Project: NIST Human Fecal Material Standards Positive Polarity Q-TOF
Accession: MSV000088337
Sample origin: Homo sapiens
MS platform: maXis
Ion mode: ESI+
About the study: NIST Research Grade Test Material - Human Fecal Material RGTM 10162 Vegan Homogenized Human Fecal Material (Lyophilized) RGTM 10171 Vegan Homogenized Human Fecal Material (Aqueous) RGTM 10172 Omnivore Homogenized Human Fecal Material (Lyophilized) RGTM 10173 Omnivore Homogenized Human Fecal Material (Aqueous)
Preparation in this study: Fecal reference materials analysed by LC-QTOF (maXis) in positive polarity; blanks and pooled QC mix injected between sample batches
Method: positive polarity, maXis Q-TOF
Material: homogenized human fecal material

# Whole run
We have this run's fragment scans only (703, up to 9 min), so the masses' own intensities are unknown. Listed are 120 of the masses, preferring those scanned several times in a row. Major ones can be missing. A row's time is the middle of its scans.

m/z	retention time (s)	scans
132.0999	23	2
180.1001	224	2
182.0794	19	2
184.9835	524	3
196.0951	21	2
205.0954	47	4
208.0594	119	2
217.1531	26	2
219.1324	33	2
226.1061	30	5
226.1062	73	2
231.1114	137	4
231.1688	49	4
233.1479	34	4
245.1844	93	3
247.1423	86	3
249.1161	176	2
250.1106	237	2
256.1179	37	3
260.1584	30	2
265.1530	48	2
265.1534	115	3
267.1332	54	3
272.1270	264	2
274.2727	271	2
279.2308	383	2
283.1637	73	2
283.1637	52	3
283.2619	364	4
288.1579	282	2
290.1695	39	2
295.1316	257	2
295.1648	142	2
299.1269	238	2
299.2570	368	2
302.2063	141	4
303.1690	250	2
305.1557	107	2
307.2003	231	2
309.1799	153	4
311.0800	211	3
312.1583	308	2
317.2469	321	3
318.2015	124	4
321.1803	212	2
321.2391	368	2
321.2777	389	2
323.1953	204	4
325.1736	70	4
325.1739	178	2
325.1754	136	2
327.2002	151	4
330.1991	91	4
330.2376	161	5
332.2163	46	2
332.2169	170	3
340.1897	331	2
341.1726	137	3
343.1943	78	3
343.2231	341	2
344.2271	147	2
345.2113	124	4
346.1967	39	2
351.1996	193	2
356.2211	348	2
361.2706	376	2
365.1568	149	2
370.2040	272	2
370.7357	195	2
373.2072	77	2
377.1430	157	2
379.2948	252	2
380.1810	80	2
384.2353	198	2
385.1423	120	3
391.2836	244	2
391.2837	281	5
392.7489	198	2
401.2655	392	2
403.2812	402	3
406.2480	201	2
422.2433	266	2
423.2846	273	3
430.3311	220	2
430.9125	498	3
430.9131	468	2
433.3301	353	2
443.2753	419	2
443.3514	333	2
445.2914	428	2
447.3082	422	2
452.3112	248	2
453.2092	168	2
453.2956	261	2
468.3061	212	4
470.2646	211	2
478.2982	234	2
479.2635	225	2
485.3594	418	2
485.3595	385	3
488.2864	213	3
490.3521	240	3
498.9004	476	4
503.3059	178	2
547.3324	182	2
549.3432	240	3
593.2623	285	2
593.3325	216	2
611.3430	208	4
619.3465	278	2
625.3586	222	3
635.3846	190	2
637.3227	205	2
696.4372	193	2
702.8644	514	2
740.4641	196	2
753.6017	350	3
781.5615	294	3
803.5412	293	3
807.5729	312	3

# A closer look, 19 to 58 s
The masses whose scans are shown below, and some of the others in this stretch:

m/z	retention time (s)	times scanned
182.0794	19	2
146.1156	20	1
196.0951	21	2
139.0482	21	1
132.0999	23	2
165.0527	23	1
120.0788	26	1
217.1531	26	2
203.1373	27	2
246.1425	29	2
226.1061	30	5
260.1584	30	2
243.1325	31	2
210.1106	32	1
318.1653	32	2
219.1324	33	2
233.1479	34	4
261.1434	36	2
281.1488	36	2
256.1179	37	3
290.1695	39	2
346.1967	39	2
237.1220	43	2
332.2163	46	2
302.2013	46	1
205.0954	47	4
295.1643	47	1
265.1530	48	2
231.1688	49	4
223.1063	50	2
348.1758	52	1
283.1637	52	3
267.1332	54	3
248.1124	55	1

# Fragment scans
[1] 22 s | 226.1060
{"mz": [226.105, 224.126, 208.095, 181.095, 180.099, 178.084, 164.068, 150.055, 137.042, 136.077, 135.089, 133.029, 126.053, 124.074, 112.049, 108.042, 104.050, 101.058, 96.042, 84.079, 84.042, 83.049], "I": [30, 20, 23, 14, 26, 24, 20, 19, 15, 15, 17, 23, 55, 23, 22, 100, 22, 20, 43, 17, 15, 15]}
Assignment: Likely formula C11H15NO4 ([M+H]+, ion C11H16NO4+). Estimated probability 0.82.
Fragment ions:
  m/z 83.049 C5H7O+
  m/z 84.042 C4H6NO+
  m/z 84.079 C5H10N+
  m/z 101.058 C5H9O2+
  m/z 108.042 C6H6NO+
  m/z 124.074 C7H10NO+
  m/z 126.053 C6H8NO2+
  m/z 164.068 C9H10NO2+
  m/z 178.084 C10H12NO2+
  m/z 180.099 C10H14NO2+
  m/z 208.095 C11H14NO3+
  m/z 226.105 C11H16NO4+ (precursor)

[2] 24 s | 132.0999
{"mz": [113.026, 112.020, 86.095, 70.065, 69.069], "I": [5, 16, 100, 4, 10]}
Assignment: Likely formula C6H13NO2 ([M+H]+, ion C6H14NO2+). Estimated probability 0.74. Class: Carboxylic acids and derivatives.
Candidates for C6H13NO2 [M+H]+, with the chance of each:
  Isoleucine, CCC(C)C(N)C(=O)O: 0.18
  Leucine, CC(C)CC(N)C(=O)O: 0.08
  Norleucine, CCCCC(N)C(=O)O: 0.05
  something else: 0.69
Fragment ions:
  m/z 69.069 C5H9+
  m/z 70.065 C4H8N+
  m/z 86.095 C5H12N+

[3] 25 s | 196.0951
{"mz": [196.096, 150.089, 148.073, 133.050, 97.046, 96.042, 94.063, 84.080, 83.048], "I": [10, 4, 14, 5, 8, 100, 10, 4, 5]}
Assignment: Composition C10H14NO3+; not identified further. Estimated probability 1.00.
Fragment ions:
  m/z 83.048 C5H7O+
  m/z 84.080 C5H10N+
  m/z 94.063 C6H8N+
  m/z 96.042 C5H6NO+
  m/z 148.073 C9H10NO+
  m/z 150.089 C9H12NO+
  m/z 196.096 C10H14NO3+ (precursor)

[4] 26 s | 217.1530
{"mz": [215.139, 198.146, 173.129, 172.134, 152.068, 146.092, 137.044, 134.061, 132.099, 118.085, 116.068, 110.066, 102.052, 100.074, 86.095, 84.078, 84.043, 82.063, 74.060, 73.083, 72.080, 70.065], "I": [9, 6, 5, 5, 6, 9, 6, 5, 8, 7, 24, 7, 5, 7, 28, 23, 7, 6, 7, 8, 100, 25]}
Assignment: Likely formula C10H20N2O3 ([M+H]+, ion C10H21N2O3+). Estimated probability 0.93. Class: Carboxylic acids and derivatives.
Fragment ions:
  m/z 70.065 C4H8N+
  m/z 72.080 C4H10N+
  m/z 74.060 C3H8NO+
  m/z 84.043 C4H6NO+
  m/z 86.095 C5H12N+
  m/z 100.074 C5H10NO+
  m/z 118.085 C5H12NO2+
  m/z 132.099 C6H14NO2+

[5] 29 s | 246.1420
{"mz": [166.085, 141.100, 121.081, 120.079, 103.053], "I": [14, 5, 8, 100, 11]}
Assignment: Likely formula C10H19N3O4 ([M+H]+, ion C10H20N3O4+). Estimated probability 0.93. Class: Carboxylic acids and derivatives.
Candidates for C10H19N3O4 [M+H]+, with the chance of each:
  Asn-Leu, CC(C)CC(NC(=O)C(N)CC(N)=O)C(=O)O: 0.27
  something else: 0.73
Fragment ions:
  m/z 103.053 C8H7+
  m/z 141.100 C7H13N2O+
  m/z 166.085 C9H12NO2+

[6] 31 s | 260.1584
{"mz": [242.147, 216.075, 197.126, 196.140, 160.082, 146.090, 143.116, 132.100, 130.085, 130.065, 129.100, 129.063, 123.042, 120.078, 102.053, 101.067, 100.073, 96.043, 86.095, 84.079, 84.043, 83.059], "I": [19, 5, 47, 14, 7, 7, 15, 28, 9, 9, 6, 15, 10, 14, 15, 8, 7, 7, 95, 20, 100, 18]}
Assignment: Likely formula C11H21N3O4 ([M+H]+, ion C11H22N3O4+). Estimated probability 0.87. Class: Carboxylic acids and derivatives. This scan alone may not settle the call.
Fragment ions:
  m/z 83.059 C4H7N2+
  m/z 84.043 C4H6NO+
  m/z 84.079 C5H10N+
  m/z 86.095 C5H12N+
  m/z 96.043 C5H6NO+
  m/z 102.053 C4H8NO2+
  m/z 123.042 C7H7O2+
  m/z 129.063 C5H9N2O2+
  m/z 129.100 C6H13N2O+
  m/z 130.065 C9H8N+
  m/z 130.085 C6H12NO2+
  m/z 132.100 C6H14NO2+
  m/z 143.116 C7H15N2O+
  m/z 146.090 C5H12N3O2+
  m/z 197.126 C10H17N2O2+
  m/z 242.147 C11H20N3O3+

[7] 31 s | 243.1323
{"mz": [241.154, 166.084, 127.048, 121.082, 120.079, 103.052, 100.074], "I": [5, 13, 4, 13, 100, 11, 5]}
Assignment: Composition C11H19N2O4+; not identified further. Estimated probability 0.99. Class: Carboxylic acids and derivatives.
Fragment ions:
  m/z 100.074 C5H10NO+
  m/z 103.052 C8H7+
  m/z 127.048 C5H7N2O2+
  m/z 166.084 C9H12NO2+

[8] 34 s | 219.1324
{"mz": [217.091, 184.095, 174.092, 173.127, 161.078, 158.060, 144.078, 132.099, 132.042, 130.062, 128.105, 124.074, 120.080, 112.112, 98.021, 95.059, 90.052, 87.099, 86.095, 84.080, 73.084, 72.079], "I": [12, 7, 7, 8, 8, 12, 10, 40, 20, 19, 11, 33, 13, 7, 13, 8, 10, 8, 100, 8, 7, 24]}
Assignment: Likely formula C9H18N2O4 ([M+H]+, ion C9H19N2O4+). Estimated probability 0.93. Class: Carboxylic acids and derivatives.
Fragment ions:
  m/z 72.079 C4H10N+
  m/z 84.080 C5H10N+
  m/z 86.095 C5H12N+
  m/z 95.059 C5H7N2+
  m/z 112.112 C7H14N+
  m/z 124.074 C7H10NO+
  m/z 128.105 C7H14NO+
  m/z 132.099 C6H14NO2+
  m/z 161.078 C7H13O4+
  m/z 173.127 C8H17N2O2+
  m/z 184.095 C9H14NO3+

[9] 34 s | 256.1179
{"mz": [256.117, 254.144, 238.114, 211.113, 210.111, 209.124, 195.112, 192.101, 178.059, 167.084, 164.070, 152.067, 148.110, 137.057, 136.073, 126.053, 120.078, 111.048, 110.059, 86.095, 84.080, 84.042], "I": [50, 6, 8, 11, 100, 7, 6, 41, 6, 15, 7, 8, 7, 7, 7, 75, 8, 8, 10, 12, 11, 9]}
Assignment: Ion formula probably C12H18NO5+. Estimated probability 0.69.
Fragment ions:
  m/z 84.042 C4H6NO+
  m/z 84.080 C5H10N+
  m/z 86.095 C5H12N+
  m/z 110.059 C6H8NO+
  m/z 126.053 C6H8NO2+
  m/z 136.073 C8H10NO+
  m/z 137.057 C8H9O2+
  m/z 148.110 C10H14N+
  m/z 164.070 C9H10NO2+
  m/z 192.101 C11H14NO2+
  m/z 210.111 C11H16NO3+
  m/z 256.117 C12H18NO5+ (precursor)

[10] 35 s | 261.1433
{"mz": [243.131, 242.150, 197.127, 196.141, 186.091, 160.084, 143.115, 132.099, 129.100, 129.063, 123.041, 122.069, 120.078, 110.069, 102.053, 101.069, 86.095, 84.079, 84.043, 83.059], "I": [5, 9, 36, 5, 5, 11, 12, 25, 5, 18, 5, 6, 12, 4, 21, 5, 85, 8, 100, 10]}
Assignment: Likely formula C11H20N2O5 ([M+H]+, ion C11H21N2O5+). Estimated probability 0.95. Class: Carboxylic acids and derivatives.
Candidates for C11H20N2O5 [M+H]+, with the chance of each:
  Glu-Leu, CC(C)CC(NC(=O)C(N)CCC(=O)O)C(=O)O: 0.50
  glutamylisoleucine, CCC(C)C(NC(=O)C(N)CCC(=O)O)C(=O)O: 0.04
  something else: 0.46
Fragment ions:
  m/z 83.059 C4H7N2+
  m/z 84.043 C4H6NO+
  m/z 84.079 C5H10N+
  m/z 86.095 C5H12N+
  m/z 101.069 C4H9N2O+
  m/z 102.053 C4H8NO2+
  m/z 129.100 C6H13N2O+
  m/z 143.115 C7H15N2O+
  m/z 197.127 C10H17N2O2+
  m/z 243.131 C11H19N2O4+

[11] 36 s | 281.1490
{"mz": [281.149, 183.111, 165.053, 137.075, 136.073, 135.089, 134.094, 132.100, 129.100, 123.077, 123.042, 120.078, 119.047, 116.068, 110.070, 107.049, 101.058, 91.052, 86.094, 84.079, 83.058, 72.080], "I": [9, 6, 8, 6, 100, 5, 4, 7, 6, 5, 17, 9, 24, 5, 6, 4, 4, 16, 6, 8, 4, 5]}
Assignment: Tentatively Tyrosyl-Valine, CC(C)C(NC(=O)C(N)Cc1ccc(O)cc1)C(=O)O or a related isomer (C14H20N2O4, [M+H]+). Estimated probability 0.52. Class: Carboxylic acids and derivatives.
Fragment ions:
  m/z 72.080 C4H10N+
  m/z 83.058 C4H7N2+
  m/z 84.079 C5H10N+
  m/z 86.094 C5H12N+
  m/z 91.052 C7H7+
  m/z 101.058 C5H9O2+
  m/z 107.049 C7H7O+
  m/z 119.047 C8H7O+
  m/z 123.042 C7H7O2+
  m/z 129.100 C6H13N2O+
  m/z 132.100 C6H14NO2+
  m/z 134.094 C9H12N+
  m/z 135.089 C8H11N2+
  m/z 136.073 C8H10NO+
  m/z 165.053 C9H9O3+
  m/z 183.111 C9H15N2O2+
  m/z 281.149 C14H21N2O4+ (precursor)

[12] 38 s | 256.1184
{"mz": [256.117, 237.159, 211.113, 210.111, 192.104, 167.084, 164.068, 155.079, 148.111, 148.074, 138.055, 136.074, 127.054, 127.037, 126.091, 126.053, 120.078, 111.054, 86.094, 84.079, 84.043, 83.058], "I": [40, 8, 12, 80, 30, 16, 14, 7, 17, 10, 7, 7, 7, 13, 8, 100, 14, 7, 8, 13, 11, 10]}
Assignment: Ion formula probably C12H18NO5+. Estimated probability 0.69.
Fragment ions:
  m/z 84.043 C4H6NO+
  m/z 84.079 C5H10N+
  m/z 126.053 C6H8NO2+
  m/z 126.091 C7H12NO+
  m/z 127.037 C6H7O3+
  m/z 136.074 C8H10NO+
  m/z 148.074 C9H10NO+
  m/z 148.111 C10H14N+
  m/z 164.068 C9H10NO2+
  m/z 210.111 C11H16NO3+
  m/z 256.117 C12H18NO5+ (precursor)

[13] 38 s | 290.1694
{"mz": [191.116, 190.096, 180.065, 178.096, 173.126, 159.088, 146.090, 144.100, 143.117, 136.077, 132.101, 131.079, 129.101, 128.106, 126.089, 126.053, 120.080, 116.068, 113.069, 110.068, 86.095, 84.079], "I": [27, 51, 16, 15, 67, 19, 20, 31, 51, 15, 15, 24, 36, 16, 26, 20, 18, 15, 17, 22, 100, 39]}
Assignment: Likely formula C12H23N3O5 ([M+H]+, ion C12H24N3O5+). Estimated probability 0.99.
Candidates for C12H23N3O5 [M+H]+, with the chance of each:
  Thr-Gly-Ile, CCC(C)C(NC(=O)CNC(=O)C(N)C(C)O)C(=O)O: 0.06
  Ala-Ser-Ile, CCC(C)C(NC(=O)C(CO)NC(=O)C(C)N)C(=O)O: 0.05
  Ser-Ala-Ile, CCC(C)C(NC(=O)C(C)NC(=O)C(N)CO)C(=O)O: 0.03
  something else: 0.86
Fragment ions:
  m/z 84.079 C5H10N+
  m/z 86.095 C5H12N+
  m/z 113.069 C5H9N2O+
  m/z 126.053 C6H8NO2+
  m/z 126.089 C7H12NO+
  m/z 128.106 C7H14NO+
  m/z 129.101 C6H13N2O+
  m/z 131.079 C5H11N2O2+
  m/z 132.101 C6H14NO2+
  m/z 143.117 C7H15N2O+
  m/z 144.100 C7H14NO2+
  m/z 146.090 C5H12N3O2+
  m/z 173.126 C8H17N2O2+
  m/z 178.096 C9H12N3O+
  m/z 180.065 C9H10NO3+
  m/z 190.096 C10H12N3O+
  m/z 191.116 C11H15N2O+

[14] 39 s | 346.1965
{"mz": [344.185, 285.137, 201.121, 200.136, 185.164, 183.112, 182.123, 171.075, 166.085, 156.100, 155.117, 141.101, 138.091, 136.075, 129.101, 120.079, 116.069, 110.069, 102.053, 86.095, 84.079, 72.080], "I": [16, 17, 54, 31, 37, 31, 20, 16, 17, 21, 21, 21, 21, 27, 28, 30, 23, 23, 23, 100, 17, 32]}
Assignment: Ion formula probably C15H28N3O6+. This scan alone may not settle the call. Estimated probability 0.78.
Candidates for C15H27N3O6 [M+H]+, with the chance of each:
  Leu-Asp-Val, CC(C)CC(N)C(=O)NC(CC(=O)O)C(=O)NC(C(=O)O)C(C)C: 0.11
  Asp-Ile-Val, CCC(C)C(NC(=O)C(N)CC(=O)O)C(=O)NC(C(=O)O)C(C)C: 0.09
  Asp-Leu-Val, CC(C)CC(NC(=O)C(N)CC(=O)O)C(=O)NC(C(=O)O)C(C)C: 0.04
  Leu-Val-Asp, CC(C)CC(N)C(=O)NC(C(=O)NC(CC(=O)O)C(=O)O)C(C)C: 0.04
  something else: 0.72
Fragment ions:
  m/z 72.080 C4H10N+
  m/z 84.079 C5H10N+
  m/z 86.095 C5H12N+
  m/z 110.069 C5H8N3+
  m/z 116.069 C5H10NO2+
  m/z 129.101 C6H13N2O+
  m/z 136.075 C8H10NO+
  m/z 138.091 C8H12NO+
  m/z 141.101 C7H13N2O+
  m/z 155.117 C8H15N2O+
  m/z 156.100 C8H14NO2+
  m/z 166.085 C9H12NO2+
  m/z 171.075 C7H11N2O3+
  m/z 183.112 C9H15N2O2+
  m/z 185.164 C10H21N2O+
  m/z 201.121 C9H17N2O3+

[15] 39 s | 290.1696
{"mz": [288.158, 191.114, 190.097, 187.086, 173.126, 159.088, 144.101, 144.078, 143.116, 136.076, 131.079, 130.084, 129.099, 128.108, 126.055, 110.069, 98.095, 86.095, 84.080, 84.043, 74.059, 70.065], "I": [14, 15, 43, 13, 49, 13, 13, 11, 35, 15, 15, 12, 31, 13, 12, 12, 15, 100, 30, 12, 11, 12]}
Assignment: Likely formula C12H23N3O5 ([M+H]+, ion C12H24N3O5+). This scan alone may not settle the call. Estimated probability 0.80.
Fragment ions:
  m/z 70.065 C4H8N+
  m/z 74.059 C3H8NO+
  m/z 84.043 C4H6NO+
  m/z 84.080 C5H10N+
  m/z 86.095 C5H12N+
  m/z 98.095 C6H12N+
  m/z 130.084 C6H12NO2+
  m/z 143.116 C7H15N2O+
  m/z 144.078 C10H10N+
  m/z 144.101 C7H14NO2+
  m/z 173.126 C8H17N2O2+
  m/z 187.086 C11H11N2O+
  m/z 190.097 C10H12N3O+

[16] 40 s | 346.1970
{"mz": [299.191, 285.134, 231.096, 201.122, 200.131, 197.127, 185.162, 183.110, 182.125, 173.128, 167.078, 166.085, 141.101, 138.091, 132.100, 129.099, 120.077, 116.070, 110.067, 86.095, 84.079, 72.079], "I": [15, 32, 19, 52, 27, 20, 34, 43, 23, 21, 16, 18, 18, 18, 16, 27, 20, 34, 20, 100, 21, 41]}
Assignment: Ion formula probably C15H28N3O6+. This scan alone may not settle the call. Estimated probability 0.78.
Candidates for C15H27N3O6 [M+H]+, with the chance of each:
  Leu-Asp-Val, CC(C)CC(N)C(=O)NC(CC(=O)O)C(=O)NC(C(=O)O)C(C)C: 0.11
  Asp-Ile-Val, CCC(C)C(NC(=O)C(N)CC(=O)O)C(=O)NC(C(=O)O)C(C)C: 0.09
  Asp-Leu-Val, CC(C)CC(NC(=O)C(N)CC(=O)O)C(=O)NC(C(=O)O)C(C)C: 0.04
  Leu-Val-Asp, CC(C)CC(N)C(=O)NC(C(=O)NC(CC(=O)O)C(=O)O)C(C)C: 0.04
  something else: 0.72
Fragment ions:
  m/z 72.079 C4H10N+
  m/z 84.079 C5H10N+
  m/z 86.095 C5H12N+
  m/z 116.070 C5H10NO2+
  m/z 132.100 C6H14NO2+
  m/z 138.091 C8H12NO+
  m/z 141.101 C7H13N2O+
  m/z 166.085 C9H12NO2+
  m/z 173.128 C8H17N2O2+
  m/z 183.110 C9H15N2O2+
  m/z 185.162 C10H21N2O+
  m/z 197.127 C10H17N2O2+
  m/z 201.122 C9H17N2O3+
  m/z 231.096 C9H15N2O5+

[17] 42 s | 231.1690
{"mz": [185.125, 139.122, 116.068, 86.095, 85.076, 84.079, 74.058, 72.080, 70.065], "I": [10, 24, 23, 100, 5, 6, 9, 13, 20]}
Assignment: Tentatively H-Ile-Val-OH, CCC(C)C(N)C(=O)NC(C(=O)O)C(C)C or a related isomer (C11H22N2O3, [M+H]+). Estimated probability 0.56. Class: Carboxylic acids and derivatives.
Candidates for C11H22N2O3 [M+H]+, with the chance of each:
  H-Ile-Val-OH, CCC(C)C(N)C(=O)NC(C(=O)O)C(C)C: 0.11
  Leucylvaline, CC(C)CC(N)C(=O)NC(C(=O)O)C(C)C: 0.09
  something else: 0.80
Fragment ions:
  m/z 70.065 C4H8N+
  m/z 72.080 C4H10N+
  m/z 74.058 C3H8NO+
  m/z 84.079 C5H10N+
  m/z 85.076 C4H9N2+
  m/z 86.095 C5H12N+
  m/z 139.122 C8H15N2+
  m/z 185.125 C9H17N2O2+

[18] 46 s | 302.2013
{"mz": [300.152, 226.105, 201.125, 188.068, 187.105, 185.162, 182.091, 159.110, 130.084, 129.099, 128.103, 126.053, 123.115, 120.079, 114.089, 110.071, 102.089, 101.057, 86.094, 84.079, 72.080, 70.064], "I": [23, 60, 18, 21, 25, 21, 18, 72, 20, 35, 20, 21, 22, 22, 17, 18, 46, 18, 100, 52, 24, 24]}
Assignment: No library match. Formula: undetermined. Low-mass fragments fit 86.094 C5H12N+, 84.079 C5H10N+, 72.080 C4H10N+, 70.064 C4H8N+. Possible markers: 86.094 (leucine or isoleucine immonium), 84.079 (lysine or pipecolate immonium), 70.064 (proline immonium).

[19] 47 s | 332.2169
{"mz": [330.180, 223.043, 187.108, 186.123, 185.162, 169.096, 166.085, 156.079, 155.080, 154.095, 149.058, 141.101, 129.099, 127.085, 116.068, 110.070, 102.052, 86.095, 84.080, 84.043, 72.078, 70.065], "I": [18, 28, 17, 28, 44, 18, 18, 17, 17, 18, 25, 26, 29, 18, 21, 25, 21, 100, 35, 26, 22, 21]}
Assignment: Ion formula probably C15H30N3O5+. Estimated probability 0.56.
Fragment ions:
  m/z 70.065 C4H8N+
  m/z 84.043 C4H6NO+
  m/z 84.080 C5H10N+
  m/z 86.095 C5H12N+
  m/z 110.070 C5H8N3+
  m/z 116.068 C5H10NO2+
  m/z 127.085 C6H11N2O+
  m/z 141.101 C7H13N2O+
  m/z 149.058 C9H9O2+
  m/z 154.095 C7H12N3O+
  m/z 155.080 C7H11N2O2+
  m/z 156.079 C11H10N+
  m/z 166.085 C9H12NO2+
  m/z 169.096 C8H13N2O2+
  m/z 185.162 C10H21N2O+

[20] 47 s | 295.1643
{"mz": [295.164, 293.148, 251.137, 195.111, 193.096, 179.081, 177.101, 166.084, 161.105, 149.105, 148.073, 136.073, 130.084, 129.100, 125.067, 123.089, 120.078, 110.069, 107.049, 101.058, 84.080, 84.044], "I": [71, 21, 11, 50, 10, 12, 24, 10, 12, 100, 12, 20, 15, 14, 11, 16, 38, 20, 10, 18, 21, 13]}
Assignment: Ion formula probably C15H23N2O4+. Estimated probability 0.54.
Fragment ions:
  m/z 84.044 C4H6NO+
  m/z 84.080 C5H10N+
  m/z 101.058 C5H9O2+
  m/z 107.049 C7H7O+
  m/z 123.089 C7H11N2+
  m/z 130.084 C6H12NO2+
  m/z 136.073 C8H10NO+
  m/z 149.105 C9H13N2+
  m/z 161.105 C10H13N2+
  m/z 166.084 C9H12NO2+
  m/z 177.101 C10H13N2O+
  m/z 193.096 C10H13N2O2+
  m/z 195.111 C10H15N2O2+
  m/z 251.137 C13H19N2O3+
  m/z 295.164 C15H23N2O4+ (precursor)

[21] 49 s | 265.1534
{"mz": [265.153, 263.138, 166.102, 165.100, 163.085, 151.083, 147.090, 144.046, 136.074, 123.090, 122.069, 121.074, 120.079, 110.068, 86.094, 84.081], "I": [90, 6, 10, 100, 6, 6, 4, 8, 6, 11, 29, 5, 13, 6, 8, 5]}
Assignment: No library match. Formula candidates: C14H21N2O3+ 0.35. Low-mass fragments fit 86.094 C5H12N+, 84.081 C5H10N+.

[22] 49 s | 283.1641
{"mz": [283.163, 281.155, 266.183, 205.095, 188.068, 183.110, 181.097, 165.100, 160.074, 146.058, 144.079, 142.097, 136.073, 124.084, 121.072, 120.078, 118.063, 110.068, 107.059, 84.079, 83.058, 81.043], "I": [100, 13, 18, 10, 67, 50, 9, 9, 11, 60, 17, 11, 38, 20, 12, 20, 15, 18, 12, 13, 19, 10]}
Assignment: Ion formula probably C14H23N2O4+. This scan alone may not settle the call. Estimated probability 0.58.
Fragment ions:
  m/z 81.043 C4H5N2+
  m/z 84.079 C5H10N+
  m/z 107.059 C6H7N2+
  m/z 118.063 C8H8N+
  m/z 144.079 C10H10N+
  m/z 146.058 C9H8NO+
  m/z 165.100 C9H13N2O+
  m/z 183.110 C9H15N2O2+
  m/z 188.068 C11H10NO2+
  m/z 205.095 C11H13N2O2+
  m/z 283.163 C14H23N2O4+ (precursor)

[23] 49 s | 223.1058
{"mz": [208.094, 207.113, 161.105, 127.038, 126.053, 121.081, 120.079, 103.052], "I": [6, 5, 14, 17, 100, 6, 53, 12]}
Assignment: Likely formula C11H14N2O3 ([M+H]+, ion C11H15N2O3+). Estimated probability 0.90. Class: Carboxylic acids and derivatives.
Candidates for C11H14N2O3 [M+H]+, with the chance of each:
  Glycyl-phenylalanine, NCC(=O)NC(Cc1ccccc1)C(=O)O: 0.43
  something else: 0.57
Fragment ions:
  m/z 103.052 C8H7+
  m/z 126.053 C6H8NO2+
  m/z 127.038 C6H7O3+
  m/z 161.105 C10H13N2+

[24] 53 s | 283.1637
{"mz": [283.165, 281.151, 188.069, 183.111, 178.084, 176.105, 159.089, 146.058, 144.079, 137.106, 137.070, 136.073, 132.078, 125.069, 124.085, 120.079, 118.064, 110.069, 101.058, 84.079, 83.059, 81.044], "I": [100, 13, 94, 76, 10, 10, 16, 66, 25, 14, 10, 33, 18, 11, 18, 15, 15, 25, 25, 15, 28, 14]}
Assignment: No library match. Formula candidates: C14H23N2O4+ 0.40. Neutral losses: C6H10O4 to 137.106. Low-mass fragments fit 137.106 C8H13N2+, 118.064 C8H8N+, 84.079 C5H10N+, 83.059 C4H7N2+, 81.044 C4H5N2+. Possible markers: 84.079 (lysine or pipecolate immonium).

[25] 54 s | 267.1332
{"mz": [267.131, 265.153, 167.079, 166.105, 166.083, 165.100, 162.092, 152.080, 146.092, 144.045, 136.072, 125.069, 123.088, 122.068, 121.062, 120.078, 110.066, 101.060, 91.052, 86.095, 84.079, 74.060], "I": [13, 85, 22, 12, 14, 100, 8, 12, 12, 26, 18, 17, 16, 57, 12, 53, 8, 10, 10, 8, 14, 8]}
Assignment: Ion formula probably C13H19N2O4+. Estimated probability 0.65.
Candidates for C13H18N2O4 [M+H]+, with the chance of each:
  H-Thr-Phe-OH, CC(O)C(N)C(=O)NC(Cc1ccccc1)C(=O)O: 0.18
  something else: 0.82
Fragment ions:
  m/z 74.060 C3H8NO+
  m/z 84.079 C5H10N+
  m/z 86.095 C5H12N+
  m/z 91.052 C7H7+
  m/z 125.069 C6H9N2O+
  m/z 165.100 C9H13N2O+
  m/z 166.083 C9H12NO2+
  m/z 167.079 C8H11N2O2+
  m/z 267.131 C13H19N2O4+ (precursor)

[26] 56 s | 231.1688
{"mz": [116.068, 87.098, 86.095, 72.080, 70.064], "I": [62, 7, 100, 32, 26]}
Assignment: Tentatively H-Ile-Val-OH, CCC(C)C(N)C(=O)NC(C(=O)O)C(C)C or a related isomer (C11H22N2O3, [M+H]+). Estimated probability 0.59. Class: Carboxylic acids and derivatives.
Candidates for C11H22N2O3 [M+H]+, with the chance of each:
  H-Ile-Val-OH, CCC(C)C(N)C(=O)NC(C(=O)O)C(C)C: 0.11
  Leucylvaline, CC(C)CC(N)C(=O)NC(C(=O)O)C(C)C: 0.09
  something else: 0.80
Fragment ions:
  m/z 70.064 C4H8N+
  m/z 72.080 C4H10N+
  m/z 86.095 C5H12N+
  m/z 116.068 C5H10NO2+

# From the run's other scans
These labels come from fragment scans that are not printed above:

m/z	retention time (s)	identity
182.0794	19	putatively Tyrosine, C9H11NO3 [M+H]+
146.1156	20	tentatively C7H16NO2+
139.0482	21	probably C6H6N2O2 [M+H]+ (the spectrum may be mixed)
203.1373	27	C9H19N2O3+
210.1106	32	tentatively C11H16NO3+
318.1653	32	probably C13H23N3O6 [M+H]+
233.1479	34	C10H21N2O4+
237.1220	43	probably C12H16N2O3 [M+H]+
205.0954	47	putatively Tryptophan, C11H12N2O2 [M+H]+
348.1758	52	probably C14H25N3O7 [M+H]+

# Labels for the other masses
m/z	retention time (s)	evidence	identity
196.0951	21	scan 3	C10H14NO3+
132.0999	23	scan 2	probably C6H13NO2 [M+H]+
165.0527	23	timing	probably [M+H-NH3]+ of the molecule that gives 182.0794 (putatively Tyrosine)
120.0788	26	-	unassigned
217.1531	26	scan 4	probably C10H20N2O3 [M+H]+
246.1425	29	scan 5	probably C10H19N3O4 [M+H]+
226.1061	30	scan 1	probably C11H15NO4 [M+H]+
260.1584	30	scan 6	probably C11H21N3O4 [M+H]+
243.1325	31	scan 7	C11H19N2O4+
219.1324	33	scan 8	probably C9H18N2O4 [M+H]+
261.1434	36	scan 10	probably C11H20N2O5 [M+H]+
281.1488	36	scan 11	tentatively Tyrosyl-Valine or an isomer, C14H20N2O4 [M+H]+
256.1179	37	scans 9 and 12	tentatively C12H18NO5+
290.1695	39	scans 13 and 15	probably C12H23N3O5 [M+H]+
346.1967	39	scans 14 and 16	tentatively C15H28N3O6+
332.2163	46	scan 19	tentatively C15H30N3O5+
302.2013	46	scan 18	unassigned
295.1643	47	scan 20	tentatively C15H23N2O4+
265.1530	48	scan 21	unassigned
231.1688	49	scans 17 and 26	tentatively H-Ile-Val-OH or an isomer, C11H22N2O3 [M+H]+
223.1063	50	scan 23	probably C11H14N2O3 [M+H]+
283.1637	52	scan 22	tentatively C14H23N2O4+
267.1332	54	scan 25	tentatively C13H19N2O4+
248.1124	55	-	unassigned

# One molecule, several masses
- At 19 s, 2 masses probably come from one molecule, putatively Tyrosine (C9H11NO3): 182.0794 [M+H]+ and 165.0527 [M+H-NH3]+.